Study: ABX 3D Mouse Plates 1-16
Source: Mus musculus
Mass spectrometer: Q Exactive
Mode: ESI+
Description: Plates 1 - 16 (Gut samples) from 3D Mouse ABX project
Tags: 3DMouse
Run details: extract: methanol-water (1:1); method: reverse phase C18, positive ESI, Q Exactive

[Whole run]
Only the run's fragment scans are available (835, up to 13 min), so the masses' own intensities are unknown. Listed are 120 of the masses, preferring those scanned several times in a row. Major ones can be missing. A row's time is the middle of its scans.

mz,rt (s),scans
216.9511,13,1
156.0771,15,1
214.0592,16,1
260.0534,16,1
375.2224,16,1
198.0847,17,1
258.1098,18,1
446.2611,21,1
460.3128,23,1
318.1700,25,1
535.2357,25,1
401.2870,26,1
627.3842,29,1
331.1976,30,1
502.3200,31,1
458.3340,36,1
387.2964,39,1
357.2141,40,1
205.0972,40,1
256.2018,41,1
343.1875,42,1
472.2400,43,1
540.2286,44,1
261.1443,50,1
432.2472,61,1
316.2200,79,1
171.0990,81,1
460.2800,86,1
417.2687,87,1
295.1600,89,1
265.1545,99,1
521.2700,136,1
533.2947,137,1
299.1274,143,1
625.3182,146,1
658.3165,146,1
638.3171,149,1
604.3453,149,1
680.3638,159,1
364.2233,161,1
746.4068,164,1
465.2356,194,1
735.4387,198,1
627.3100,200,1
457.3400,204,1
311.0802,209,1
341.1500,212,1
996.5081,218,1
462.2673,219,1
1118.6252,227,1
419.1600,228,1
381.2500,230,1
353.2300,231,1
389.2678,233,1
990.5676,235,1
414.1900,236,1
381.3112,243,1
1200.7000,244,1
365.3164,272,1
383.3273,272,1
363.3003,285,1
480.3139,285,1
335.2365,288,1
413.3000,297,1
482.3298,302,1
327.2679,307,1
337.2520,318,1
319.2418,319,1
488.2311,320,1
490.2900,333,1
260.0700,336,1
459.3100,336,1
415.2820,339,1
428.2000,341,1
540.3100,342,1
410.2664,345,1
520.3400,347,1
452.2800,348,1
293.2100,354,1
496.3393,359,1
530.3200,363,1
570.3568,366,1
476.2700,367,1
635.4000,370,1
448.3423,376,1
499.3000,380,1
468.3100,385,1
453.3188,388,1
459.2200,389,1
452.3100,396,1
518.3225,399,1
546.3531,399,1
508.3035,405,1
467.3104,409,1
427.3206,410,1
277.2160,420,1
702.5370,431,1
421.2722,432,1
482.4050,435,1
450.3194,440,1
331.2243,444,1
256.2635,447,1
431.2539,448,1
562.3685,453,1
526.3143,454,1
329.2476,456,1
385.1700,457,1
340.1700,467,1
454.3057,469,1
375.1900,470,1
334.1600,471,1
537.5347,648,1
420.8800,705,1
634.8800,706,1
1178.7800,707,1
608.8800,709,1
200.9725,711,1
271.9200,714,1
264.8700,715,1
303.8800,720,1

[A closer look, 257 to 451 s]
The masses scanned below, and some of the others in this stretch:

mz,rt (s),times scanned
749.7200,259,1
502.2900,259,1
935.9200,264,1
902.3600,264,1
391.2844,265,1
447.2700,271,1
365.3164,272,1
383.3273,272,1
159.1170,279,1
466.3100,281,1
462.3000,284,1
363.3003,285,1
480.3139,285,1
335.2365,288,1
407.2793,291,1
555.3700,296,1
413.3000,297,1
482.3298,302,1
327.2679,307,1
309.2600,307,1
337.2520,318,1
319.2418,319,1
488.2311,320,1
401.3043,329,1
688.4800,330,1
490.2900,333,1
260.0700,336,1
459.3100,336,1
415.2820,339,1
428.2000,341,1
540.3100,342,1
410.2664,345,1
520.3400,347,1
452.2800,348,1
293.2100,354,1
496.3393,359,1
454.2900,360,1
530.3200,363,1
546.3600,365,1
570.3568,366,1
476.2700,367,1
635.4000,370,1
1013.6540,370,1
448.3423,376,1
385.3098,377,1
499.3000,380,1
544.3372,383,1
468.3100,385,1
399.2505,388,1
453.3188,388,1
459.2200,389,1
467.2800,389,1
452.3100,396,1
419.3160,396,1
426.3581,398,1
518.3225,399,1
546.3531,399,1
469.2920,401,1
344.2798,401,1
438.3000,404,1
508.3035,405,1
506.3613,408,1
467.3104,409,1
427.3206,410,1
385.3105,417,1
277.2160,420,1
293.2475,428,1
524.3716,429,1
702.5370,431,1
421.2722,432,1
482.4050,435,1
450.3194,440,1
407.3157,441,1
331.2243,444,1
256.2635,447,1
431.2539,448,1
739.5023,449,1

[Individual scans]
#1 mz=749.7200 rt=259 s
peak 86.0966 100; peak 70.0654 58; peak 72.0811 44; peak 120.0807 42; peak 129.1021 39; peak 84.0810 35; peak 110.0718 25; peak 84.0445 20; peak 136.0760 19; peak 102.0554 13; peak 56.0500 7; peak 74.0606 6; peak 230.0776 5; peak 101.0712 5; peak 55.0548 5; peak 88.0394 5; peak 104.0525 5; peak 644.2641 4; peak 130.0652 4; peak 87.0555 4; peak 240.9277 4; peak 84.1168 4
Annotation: Low-mass fragments fit 136.0760 C8H10NO+, 129.1021 C6H13N2O+, 120.0807 C8H10N+, 102.0554 C4H8NO2+, 101.0712 C4H9N2O+, 86.0966 C5H12N+, 84.0810 C5H10N+, 84.0445 C4H6NO+, 74.0606 C3H8NO+, 72.0811 C4H10N+, 70.0654 C4H8N+, 56.0500 C3H6N+. Often a marker: 136.0760 (tyrosine immonium), 120.0807 (phenylalanine immonium), 86.0966 (leucine or isoleucine immonium); isomers are possible. No formula scored well. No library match.

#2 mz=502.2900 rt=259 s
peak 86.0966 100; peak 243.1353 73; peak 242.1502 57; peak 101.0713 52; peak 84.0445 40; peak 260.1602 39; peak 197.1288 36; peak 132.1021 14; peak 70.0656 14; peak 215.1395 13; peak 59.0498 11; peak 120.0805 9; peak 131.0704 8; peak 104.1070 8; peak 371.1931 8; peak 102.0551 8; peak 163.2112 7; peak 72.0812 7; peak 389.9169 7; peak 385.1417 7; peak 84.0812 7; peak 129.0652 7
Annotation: Low-mass fragments fit 132.1021 C6H14NO2+, 131.0704 C6H11O3+, 120.0805 C8H10N+, 104.1070 C5H14NO+, 102.0551 C4H8NO2+, 101.0713 C4H9N2O+, 86.0966 C5H12N+, 84.0812 C5H10N+, 84.0445 C4H6NO+, 72.0812 C4H10N+, 70.0656 C4H8N+, 59.0498 C3H7O+. Often a marker: 86.0966 (leucine or isoleucine immonium), 84.0445 (glutamate or glutamine fragment); isomers are possible. No formula scored well. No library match.

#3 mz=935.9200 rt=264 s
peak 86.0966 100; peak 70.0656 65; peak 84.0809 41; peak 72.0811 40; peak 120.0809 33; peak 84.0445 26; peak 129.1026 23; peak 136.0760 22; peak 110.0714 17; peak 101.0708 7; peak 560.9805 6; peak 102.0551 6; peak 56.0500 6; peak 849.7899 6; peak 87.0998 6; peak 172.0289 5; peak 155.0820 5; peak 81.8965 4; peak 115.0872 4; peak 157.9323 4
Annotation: Low-mass fragments fit 136.0760 C8H10NO+, 129.1026 C6H13N2O+, 120.0809 C8H10N+, 110.0714 C5H8N3+, 102.0551 C4H8NO2+, 101.0708 C4H9N2O+, 86.0966 C5H12N+, 84.0809 C5H10N+, 84.0445 C4H6NO+, 72.0811 C4H10N+, 70.0656 C4H8N+, 56.0500 C3H6N+. Often a marker: 136.0760 (tyrosine immonium), 120.0809 (phenylalanine immonium), 110.0714 (histidine immonium); isomers are possible. No formula scored well. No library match.

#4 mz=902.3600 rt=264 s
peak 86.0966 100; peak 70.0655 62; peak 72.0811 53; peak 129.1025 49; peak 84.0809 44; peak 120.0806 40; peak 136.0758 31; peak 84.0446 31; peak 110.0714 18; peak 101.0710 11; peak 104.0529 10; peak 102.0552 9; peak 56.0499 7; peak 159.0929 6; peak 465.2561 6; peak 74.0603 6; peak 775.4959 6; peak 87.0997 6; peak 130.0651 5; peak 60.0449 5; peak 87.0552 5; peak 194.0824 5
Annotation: Low-mass fragments fit 136.0758 C8H10NO+, 130.0651 C9H8N+, 129.1025 C6H13N2O+, 120.0806 C8H10N+, 110.0714 C5H8N3+, 102.0552 C4H8NO2+, 101.0710 C4H9N2O+, 87.0552 C3H7N2O+, 86.0966 C5H12N+, 84.0809 C5H10N+, 84.0446 C4H6NO+, 74.0603 C3H8NO+, 72.0811 C4H10N+, 70.0655 C4H8N+, 60.0449 C2H6NO+, 56.0499 C3H6N+. Often a marker: 136.0758 (tyrosine immonium), 120.0806 (phenylalanine immonium), 110.0714 (histidine immonium); isomers are possible. No formula scored well. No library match.

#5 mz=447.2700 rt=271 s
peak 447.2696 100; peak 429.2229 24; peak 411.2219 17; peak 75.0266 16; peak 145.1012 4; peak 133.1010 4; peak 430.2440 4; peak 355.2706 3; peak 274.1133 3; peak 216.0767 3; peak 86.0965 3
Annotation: Precursor loses NH3 to 430.2440. Low-mass fragments fit 145.1012 C11H13+, 133.1010 C10H13+, 86.0965 C5H12N+. No formula scored well. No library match.

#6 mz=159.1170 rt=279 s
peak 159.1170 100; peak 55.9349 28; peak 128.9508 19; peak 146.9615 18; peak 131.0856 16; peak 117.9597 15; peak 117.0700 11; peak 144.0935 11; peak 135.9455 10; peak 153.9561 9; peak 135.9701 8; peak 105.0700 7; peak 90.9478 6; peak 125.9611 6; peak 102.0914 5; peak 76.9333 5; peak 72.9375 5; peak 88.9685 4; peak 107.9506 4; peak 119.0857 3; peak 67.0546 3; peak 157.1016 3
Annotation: Composition C12H15+; not identified further. A better scan would help confirm this.

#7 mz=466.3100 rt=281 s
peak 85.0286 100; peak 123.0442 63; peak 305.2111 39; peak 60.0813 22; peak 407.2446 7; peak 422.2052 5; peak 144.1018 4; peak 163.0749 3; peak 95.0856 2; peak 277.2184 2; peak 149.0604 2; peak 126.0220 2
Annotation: Low-mass fragments fit 123.0442 C7H7O2+, 85.0286 C4H5O2+, 60.0813 C3H10N+. Often a marker: 85.0286 (the acylcarnitine marker); isomers are possible. Formula candidates: C25H44N3O3S+, score 0.38. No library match.

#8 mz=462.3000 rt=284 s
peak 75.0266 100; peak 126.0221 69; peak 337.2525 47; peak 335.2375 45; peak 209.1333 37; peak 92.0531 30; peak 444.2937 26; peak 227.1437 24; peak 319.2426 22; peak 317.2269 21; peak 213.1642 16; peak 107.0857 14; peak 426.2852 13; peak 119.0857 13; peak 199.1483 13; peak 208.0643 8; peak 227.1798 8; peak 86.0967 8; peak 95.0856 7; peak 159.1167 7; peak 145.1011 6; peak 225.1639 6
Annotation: Low-mass fragments fit 159.1167 C12H15+, 145.1011 C11H13+, 119.0857 C9H11+, 107.0857 C8H11+, 95.0856 C7H11+, 86.0967 C5H12N+. No formula scored well. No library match.

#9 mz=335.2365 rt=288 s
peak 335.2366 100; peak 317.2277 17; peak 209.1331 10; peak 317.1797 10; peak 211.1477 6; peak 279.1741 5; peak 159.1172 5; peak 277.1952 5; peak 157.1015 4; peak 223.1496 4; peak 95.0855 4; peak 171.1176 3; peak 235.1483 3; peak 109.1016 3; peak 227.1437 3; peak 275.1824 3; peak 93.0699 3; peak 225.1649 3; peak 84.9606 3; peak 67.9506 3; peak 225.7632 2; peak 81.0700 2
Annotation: Best ion formula, uncertain: C24H31O+. Confidence 0.80.
Fragment ions:
  335.2366 = C24H31O+ (precursor)
  317.2277 = C24H29+ (H2O lost)
  279.1741 = C20H23O+ (C4H8 lost)
  277.1952 = C21H25+ (C3H6O lost)
  235.1483 = C18H19+
  227.1437 = C16H19O+
  225.1649 = C17H21+
  211.1477 = C16H19+
  209.1331 = C16H17+
  171.1176 = C13H15+
  159.1172 = C12H15+
  157.1015 = C12H13+
  109.1016 = C8H13+
  95.0855 = C7H11+
  93.0699 = C7H9+
  81.0700 = C6H9+

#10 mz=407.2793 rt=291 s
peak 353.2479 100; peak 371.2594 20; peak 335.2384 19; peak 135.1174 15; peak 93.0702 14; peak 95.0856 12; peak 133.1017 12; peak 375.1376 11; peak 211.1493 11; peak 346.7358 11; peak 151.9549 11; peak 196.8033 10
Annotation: C24H39O5+; most likely C24H38O5 as [M+H]+. No structure assigned. Confidence 0.74. Class: Steroids and steroid derivatives.
Candidates for C24H38O5 [M+H]+, with the chance of each:
  3beta,7alpha,12alpha-Trihydroxychol-5-en-24-oic Acid, CC(CCC(=O)O)C1CCC2C3C(O)C=C4CC(O)CCC4(C)C3CC(O)C12C, p=0.19
  something else, p=0.81
Fragment ions:
  371.2594 = C24H35O3+ (2 H2O lost)
  353.2479 = C24H33O2+ (3 H2O lost)
  335.2384 = C24H31O+
  211.1493 = C16H19+
  135.1174 = C10H15+
  133.1017 = C10H13+
  95.0856 = C7H11+
  93.0702 = C7H9+

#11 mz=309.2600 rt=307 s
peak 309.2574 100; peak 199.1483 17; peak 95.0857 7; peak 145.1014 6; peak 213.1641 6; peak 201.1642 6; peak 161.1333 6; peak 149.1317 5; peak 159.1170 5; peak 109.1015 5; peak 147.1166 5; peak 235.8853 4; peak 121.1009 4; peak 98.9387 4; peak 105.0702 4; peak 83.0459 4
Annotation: Best ion formula, uncertain: C23H33+. Confidence 0.62.
Fragment ions:
  309.2574 = C23H33+ (precursor)
  213.1641 = C16H21+ (C7H12 lost)
  201.1642 = C15H21+
  199.1483 = C15H19+
  161.1333 = C12H17+
  159.1170 = C12H15+
  149.1317 = C11H17+
  147.1166 = C11H15+
  145.1014 = C11H13+
  121.1009 = C9H13+
  109.1015 = C8H13+
  105.0702 = C8H9+
  95.0857 = C7H11+

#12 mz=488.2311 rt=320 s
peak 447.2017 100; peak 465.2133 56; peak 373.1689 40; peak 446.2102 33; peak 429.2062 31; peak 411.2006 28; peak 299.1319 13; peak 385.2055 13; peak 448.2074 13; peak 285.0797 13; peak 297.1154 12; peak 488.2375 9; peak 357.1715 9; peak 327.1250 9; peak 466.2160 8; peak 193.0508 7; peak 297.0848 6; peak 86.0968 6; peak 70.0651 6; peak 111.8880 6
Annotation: Low-mass fragments fit 86.0968 C5H12N+, 70.0651 C4H8N+. No formula scored well. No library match.

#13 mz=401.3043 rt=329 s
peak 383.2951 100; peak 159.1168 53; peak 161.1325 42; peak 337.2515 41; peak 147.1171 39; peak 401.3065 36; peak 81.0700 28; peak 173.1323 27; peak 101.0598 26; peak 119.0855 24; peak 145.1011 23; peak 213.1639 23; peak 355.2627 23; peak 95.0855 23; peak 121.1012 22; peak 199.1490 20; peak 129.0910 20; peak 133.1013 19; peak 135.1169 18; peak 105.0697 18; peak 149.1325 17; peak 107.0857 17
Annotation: Tentatively CCOC(=O)CCC(C)C1CCC2C3C(O)C(O)C4CC(O)CCC4(C)C3CCC12C (C26H44O5, [M+H-2H2O]+). Confidence 0.56. Class: Steroids and steroid derivatives.
Candidates, with the chance of each:
  CCOC(=O)CCC(C)C1CCC2C3C(O)C(O)C4CC(O)CCC4(C)C3CCC12C as [M+H-2H2O]+, p=0.56
  CCOC(=O)CCC(C)C1CCC2C3C=CC4=CC(O)CCC4(C)C3CCC12C as [M+H]+, p=0.04
  something else, p=0.40
Fragment ions:
  401.3065 = C26H41O3+ (precursor)
  383.2951 = C26H39O2+ (H2O lost)
  355.2627 = C24H35O2+ (C2H6O lost)
  337.2515 = C24H33O+
  213.1639 = C16H21+
  199.1490 = C15H19+
  173.1323 = C13H17+
  161.1325 = C12H17+
  159.1168 = C12H15+
  149.1325 = C11H17+
  147.1171 = C11H15+
  145.1011 = C11H13+
  135.1169 = C10H15+
  133.1013 = C10H13+
  129.0910 = C7H13O2+
  121.1012 = C9H13+
  119.0855 = C9H11+
  107.0857 = C8H11+
  105.0697 = C8H9+
  101.0598 = C5H9O2+
  95.0855 = C7H11+
  81.0700 = C6H9+

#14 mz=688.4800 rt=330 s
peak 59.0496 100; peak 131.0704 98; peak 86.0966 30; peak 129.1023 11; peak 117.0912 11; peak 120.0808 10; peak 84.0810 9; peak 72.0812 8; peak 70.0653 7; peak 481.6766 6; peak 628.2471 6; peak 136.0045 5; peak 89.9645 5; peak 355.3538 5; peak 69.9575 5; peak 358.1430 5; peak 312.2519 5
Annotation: Low-mass fragments fit 131.0704 C6H11O3+, 129.1023 C6H13N2O+, 120.0808 C8H10N+, 117.0912 C6H13O2+, 86.0966 C5H12N+, 84.0810 C5H10N+, 72.0812 C4H10N+, 70.0653 C4H8N+, 59.0496 C3H7O+. Often a marker: 86.0966 (leucine or isoleucine immonium); isomers are possible. No formula scored well. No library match.

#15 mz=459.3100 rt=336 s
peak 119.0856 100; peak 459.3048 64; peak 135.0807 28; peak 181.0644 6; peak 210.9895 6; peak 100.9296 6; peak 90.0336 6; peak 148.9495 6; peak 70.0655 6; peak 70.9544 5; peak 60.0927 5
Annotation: Low-mass fragments fit 135.0807 C9H11O+, 119.0856 C9H11+, 90.0336 C6H4N+, 70.0655 C4H8N+. No formula scored well. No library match.

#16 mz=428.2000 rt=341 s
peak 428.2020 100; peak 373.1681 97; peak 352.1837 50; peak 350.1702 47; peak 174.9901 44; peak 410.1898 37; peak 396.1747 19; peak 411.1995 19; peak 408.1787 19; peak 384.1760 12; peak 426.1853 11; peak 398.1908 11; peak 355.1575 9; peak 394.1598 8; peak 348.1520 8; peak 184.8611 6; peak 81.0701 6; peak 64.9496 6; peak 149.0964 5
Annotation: Precursor loses H2O to 410.1898, CH2O to 398.1908, CH4O to 396.1747. Low-mass fragments fit 81.0701 C6H9+. No formula scored well. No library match.

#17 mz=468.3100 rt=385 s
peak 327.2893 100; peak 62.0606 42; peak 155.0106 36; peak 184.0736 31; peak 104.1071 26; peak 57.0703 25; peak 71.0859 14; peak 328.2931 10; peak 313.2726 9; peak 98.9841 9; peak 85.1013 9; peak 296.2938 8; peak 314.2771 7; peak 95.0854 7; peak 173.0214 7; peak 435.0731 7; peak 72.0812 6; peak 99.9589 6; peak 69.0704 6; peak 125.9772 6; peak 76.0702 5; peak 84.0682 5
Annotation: Composition C22H47NO7P+; not identified further. Confidence 1.00. Class: Glycerophospholipids.
Fragment ions:
  327.2893 = C20H39O3+
  296.2938 = C19H38NO+
  184.0736 = C5H15NO4P+
  173.0214 = C3H10O6P+
  155.0106 = C3H8O5P+
  104.1071 = C5H14NO+
  98.9841 = H4O4P+
  95.0854 = C7H11+
  85.1013 = C6H13+
  72.0812 = C4H10N+
  71.0859 = C5H11+
  69.0704 = C5H9+
  62.0606 = C2H8NO+
  57.0703 = C4H9+

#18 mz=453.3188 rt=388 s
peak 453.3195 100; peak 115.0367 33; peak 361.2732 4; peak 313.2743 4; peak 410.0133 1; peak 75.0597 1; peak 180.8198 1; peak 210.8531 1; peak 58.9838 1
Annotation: C24H46NaO6+; most likely C24H46O6 as [M+Na]+. No structure assigned. Confidence 0.95.
Fragment ions:
  453.3195 = C24H46NaO6+ (precursor)
  313.2743 = C19H37O3+
  115.0367 = C3H8NaO3+

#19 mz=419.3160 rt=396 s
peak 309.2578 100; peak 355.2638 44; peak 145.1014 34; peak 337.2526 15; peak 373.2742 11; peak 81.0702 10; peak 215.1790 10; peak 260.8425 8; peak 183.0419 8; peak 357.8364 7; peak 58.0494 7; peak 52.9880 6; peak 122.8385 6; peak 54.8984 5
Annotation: Composition C26H43O4+; not identified further. Confidence 0.90. Class: Steroids and steroid derivatives.
Candidates for C26H42O4 [M+H]+, with the chance of each:
  COC(=O)CCC(C)C1CCC2C3CCC4CC(O)CCC4(C)C3=CC(OC)C12C, p=0.09
  CCOC(=O)CCC(C)C1CCC2C3C(=O)CC4CC(O)CCC4(C)C3CCC12C (in silico), p=0.03
  something else, p=0.88
Fragment ions:
  373.2742 = C24H37O3+ (C2H6O lost)
  355.2638 = C24H35O2+
  337.2526 = C24H33O+
  309.2578 = C23H33+
  215.1790 = C16H23+
  145.1014 = C11H13+
  81.0702 = C6H9+

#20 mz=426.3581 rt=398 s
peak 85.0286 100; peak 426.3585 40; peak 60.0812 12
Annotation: Lipid: CAR 18:1 (C25H47NO4, [M+H]+). The chain is known only by its carbons and double bonds.
Fragment ions:
  426.3585 = C25H48NO4+ (precursor)
  85.0286 = C4H5O2+
  60.0812 = C3H10N+

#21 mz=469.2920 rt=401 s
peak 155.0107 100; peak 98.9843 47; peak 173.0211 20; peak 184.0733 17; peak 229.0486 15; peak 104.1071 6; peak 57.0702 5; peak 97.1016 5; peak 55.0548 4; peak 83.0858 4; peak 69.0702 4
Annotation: [M+H]+ of LPG O-16:1, C22H45O8P. Confidence 0.91.
Fragment ions:
  173.0211 = C3H10O6P+
  155.0107 = C3H8O5P+
  98.9843 = H4O4P+
  97.1016 = C7H13+
  83.0858 = C6H11+
  69.0702 = C5H9+
  57.0702 = C4H9+
  55.0548 = C4H7+

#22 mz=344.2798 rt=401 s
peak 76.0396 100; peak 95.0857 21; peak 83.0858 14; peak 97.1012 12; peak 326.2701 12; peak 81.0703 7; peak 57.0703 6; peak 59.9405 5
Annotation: Composition C19H38NO4+; not identified further. Confidence 1.00. Class: Carboxylic acids and derivatives.
Fragment ions:
  326.2701 = C19H36NO3+ (H2O lost)
  97.1012 = C7H13+
  95.0857 = C7H11+
  83.0858 = C6H11+
  81.0703 = C6H9+
  76.0396 = C2H6NO2+
  57.0703 = C4H9+

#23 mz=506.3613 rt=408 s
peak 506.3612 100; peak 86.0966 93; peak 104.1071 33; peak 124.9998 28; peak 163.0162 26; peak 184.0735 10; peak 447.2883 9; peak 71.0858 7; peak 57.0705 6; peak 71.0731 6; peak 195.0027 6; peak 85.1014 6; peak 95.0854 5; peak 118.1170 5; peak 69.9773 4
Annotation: Composition C26H53NO6P+; not identified further. Confidence 1.00. Class: Glycerophospholipids.
Fragment ions:
  506.3612 = C26H53NO6P+ (precursor)
  447.2883 = C23H44O6P+ (C3H9N lost)
  184.0735 = C5H15NO4P+
  163.0162 = C5H8O4P+
  124.9998 = C2H6O4P+
  104.1071 = C5H14NO+
  95.0854 = C7H11+
  86.0966 = C5H12N+
  85.1014 = C6H13+
  71.0858 = C5H11+
  57.0705 = C4H9+

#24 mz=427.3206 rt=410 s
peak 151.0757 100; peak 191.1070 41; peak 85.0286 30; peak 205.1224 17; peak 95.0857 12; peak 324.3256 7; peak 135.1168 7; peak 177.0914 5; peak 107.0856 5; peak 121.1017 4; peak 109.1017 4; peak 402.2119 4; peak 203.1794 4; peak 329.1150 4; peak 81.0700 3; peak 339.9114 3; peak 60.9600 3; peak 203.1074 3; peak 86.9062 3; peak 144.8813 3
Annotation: Composition C28H43O3+; not identified further. Confidence 0.97. Class: Prenol lipids.
Candidates for C28H42O3 [M+H]+, with the chance of each:
  13'-Hydroxy-gamma-tocotrienol, CC(=CCCC(C)=CCCC(C)=CCCC1(C)CCc2cc(O)c(C)c(C)c2O1)CO, p=0.23
  CC(C)=CCCC(C)=CCCC(C)=CCCC(C)(O)CCC1=CC(=O)C(C)=C(C)C1=O, p=0.05
  CC(C)=CCCC(C)=CCCC(C)=CCCC1(C)CCc2c(C)c(OO)cc(C)c2O1, p=0.04
  CC(C)=CCCC(C)=CCCC(C)=CCCC1(C)CCc2cc(OO)c(C)c(C)c2O1, p=0.04
  something else, p=0.64
Fragment ions:
  205.1224 = C13H17O2+
  191.1070 = C12H15O2+
  177.0914 = C11H13O2+
  151.0757 = C9H11O2+
  135.1168 = C10H15+
  121.1017 = C9H13+
  107.0856 = C8H11+
  95.0857 = C7H11+
  85.0286 = C4H5O2+

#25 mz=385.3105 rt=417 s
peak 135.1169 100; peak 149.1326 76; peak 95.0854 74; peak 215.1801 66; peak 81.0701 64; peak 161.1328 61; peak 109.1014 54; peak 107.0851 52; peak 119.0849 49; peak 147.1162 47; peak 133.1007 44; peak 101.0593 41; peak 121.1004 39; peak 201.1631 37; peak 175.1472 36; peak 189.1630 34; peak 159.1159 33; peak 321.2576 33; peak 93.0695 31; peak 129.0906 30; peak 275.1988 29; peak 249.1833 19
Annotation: Composition C26H41O2+; not identified further. Confidence 1.00. Class: Steroids and steroid derivatives.
Fragment ions:
  321.2576 = C24H33+
  215.1801 = C16H23+
  201.1631 = C15H21+
  189.1630 = C14H21+
  161.1328 = C12H17+
  149.1326 = C11H17+
  147.1162 = C11H15+
  135.1169 = C10H15+
  133.1007 = C10H13+
  129.0906 = C7H13O2+
  121.1004 = C9H13+
  119.0849 = C9H11+
  109.1014 = C8H13+
  107.0851 = C8H11+
  101.0593 = C5H9O2+
  95.0854 = C7H11+
  93.0695 = C7H9+
  81.0701 = C6H9+

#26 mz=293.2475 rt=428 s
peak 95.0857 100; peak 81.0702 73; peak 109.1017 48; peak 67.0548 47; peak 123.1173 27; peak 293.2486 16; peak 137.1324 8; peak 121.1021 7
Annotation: Composition C19H33O2+; not identified further. Confidence 1.00. Class: Fatty Acyls.
Fragment ions:
  293.2486 = C19H33O2+ (precursor)
  137.1324 = C10H17+
  123.1173 = C9H15+
  121.1021 = C9H13+
  109.1017 = C8H13+
  95.0857 = C7H11+
  81.0702 = C6H9+
  67.0548 = C5H7+

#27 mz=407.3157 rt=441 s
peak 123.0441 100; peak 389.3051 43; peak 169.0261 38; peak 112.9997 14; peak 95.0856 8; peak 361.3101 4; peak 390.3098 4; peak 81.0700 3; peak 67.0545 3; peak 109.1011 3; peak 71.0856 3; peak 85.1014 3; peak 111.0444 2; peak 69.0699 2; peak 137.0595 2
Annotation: C25H43O4+; most likely C25H42O4 as [M+H]+. No structure assigned. Confidence 0.99.
Candidates for C25H42O4 [M+H]+, with the chance of each:
  O=C(O)CCCCCCCCCCCCCCCCCCc1cc(O)cc(O)c1 (in silico), p=0.11
  something else, p=0.89
Fragment ions:
  389.3051 = C25H41O3+ (H2O lost)
  123.0441 = C7H7O2+
  95.0856 = C7H11+

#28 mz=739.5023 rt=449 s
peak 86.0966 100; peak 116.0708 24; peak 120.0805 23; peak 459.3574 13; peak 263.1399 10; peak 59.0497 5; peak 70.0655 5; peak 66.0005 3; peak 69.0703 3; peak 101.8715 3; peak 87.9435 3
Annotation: C42H67N4O7+; most likely C42H66N4O7 as [M+H]+. No structure assigned. Confidence 0.92. Class: Carboxylic acids and derivatives.
Candidates for C42H66N4O7 [M+H]+, with the chance of each:
  CCCCCC=CCC=CCCCCCCCC(=O)NC(C(=O)NC(C(=O)NC(Cc1ccccc1)C(=O)N1CCCC1C(=O)O)C(C)CC)C(C)O (in silico), p=0.18
  something else, p=0.82
Fragment ions:
  459.3574 = C28H47N2O3+
  263.1399 = C14H19N2O3+
  120.0805 = C8H10N+
  116.0708 = C5H10NO2+
  86.0966 = C5H12N+
  70.0655 = C4H8N+
  59.0497 = C3H7O+

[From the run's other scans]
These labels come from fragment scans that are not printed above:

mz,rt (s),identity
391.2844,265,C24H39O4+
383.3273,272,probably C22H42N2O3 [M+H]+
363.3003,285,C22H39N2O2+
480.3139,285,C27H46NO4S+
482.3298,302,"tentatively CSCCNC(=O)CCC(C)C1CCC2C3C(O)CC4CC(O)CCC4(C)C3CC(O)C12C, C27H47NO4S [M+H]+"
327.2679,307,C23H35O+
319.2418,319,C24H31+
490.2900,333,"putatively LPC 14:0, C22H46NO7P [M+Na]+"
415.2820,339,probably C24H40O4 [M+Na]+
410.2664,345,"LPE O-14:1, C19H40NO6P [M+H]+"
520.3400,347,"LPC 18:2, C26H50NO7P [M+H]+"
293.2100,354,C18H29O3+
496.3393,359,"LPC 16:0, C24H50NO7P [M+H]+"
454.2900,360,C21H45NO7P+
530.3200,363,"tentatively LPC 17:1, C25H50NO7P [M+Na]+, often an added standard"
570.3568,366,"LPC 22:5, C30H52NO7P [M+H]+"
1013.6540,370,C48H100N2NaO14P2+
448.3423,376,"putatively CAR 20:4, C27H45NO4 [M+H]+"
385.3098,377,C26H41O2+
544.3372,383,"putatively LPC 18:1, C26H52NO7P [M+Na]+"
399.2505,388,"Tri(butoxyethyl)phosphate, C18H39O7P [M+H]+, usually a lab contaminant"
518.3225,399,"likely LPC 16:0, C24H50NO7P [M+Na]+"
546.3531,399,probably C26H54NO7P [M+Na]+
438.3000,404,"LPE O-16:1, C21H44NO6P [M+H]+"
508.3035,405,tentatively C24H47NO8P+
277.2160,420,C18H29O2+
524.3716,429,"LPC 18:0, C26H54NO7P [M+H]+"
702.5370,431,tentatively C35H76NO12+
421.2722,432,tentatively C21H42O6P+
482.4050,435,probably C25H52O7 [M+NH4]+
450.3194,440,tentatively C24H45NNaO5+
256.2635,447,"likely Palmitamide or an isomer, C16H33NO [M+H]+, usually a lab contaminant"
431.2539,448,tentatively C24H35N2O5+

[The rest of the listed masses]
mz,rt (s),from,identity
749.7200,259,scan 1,unknown
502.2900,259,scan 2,unknown
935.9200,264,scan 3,unknown
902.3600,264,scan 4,unknown
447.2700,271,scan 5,unknown
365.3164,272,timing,probably [M+H-H2O]+ of the molecule that gives 383.3273 (C22H42N2O3)
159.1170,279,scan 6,probably C12H15+
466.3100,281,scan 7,unknown
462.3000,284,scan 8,unknown
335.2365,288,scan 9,tentatively C24H31O+
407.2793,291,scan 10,probably C24H38O5 [M+H]+
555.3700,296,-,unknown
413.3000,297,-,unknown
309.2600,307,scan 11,tentatively C23H33+
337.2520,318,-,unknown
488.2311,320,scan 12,unknown
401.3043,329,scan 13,"tentatively CCOC(=O)CCC(C)C1CCC2C3C(O)C(O)C4CC(O)CCC4(C)C3CCC12C, C26H44O5 [M+H-2H2O]+"
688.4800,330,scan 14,unknown
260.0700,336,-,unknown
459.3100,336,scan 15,unknown
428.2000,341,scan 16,unknown
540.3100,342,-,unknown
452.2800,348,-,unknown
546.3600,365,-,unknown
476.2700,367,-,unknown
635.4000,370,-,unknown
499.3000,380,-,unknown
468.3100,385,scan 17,C22H47NO7P+
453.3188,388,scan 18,probably C24H46O6 [M+Na]+
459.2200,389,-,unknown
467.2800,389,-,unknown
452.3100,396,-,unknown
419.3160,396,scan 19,C26H43O4+
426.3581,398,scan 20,"CAR 18:1, C25H47NO4 [M+H]+"
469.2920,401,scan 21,"LPG O-16:1, C22H45O8P [M+H]+"
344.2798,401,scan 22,C19H38NO4+
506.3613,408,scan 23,C26H53NO6P+
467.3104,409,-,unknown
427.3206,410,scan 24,C28H43O3+
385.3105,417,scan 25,C26H41O2+
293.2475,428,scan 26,C19H33O2+
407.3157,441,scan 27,probably C25H42O4 [M+H]+
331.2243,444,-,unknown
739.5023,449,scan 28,probably C42H66N4O7 [M+H]+

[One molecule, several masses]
- At 272 s, 2 masses probably come from one molecule, C22H42N2O3: 383.3273 [M+H]+ and 365.3164 [M+H-H2O]+.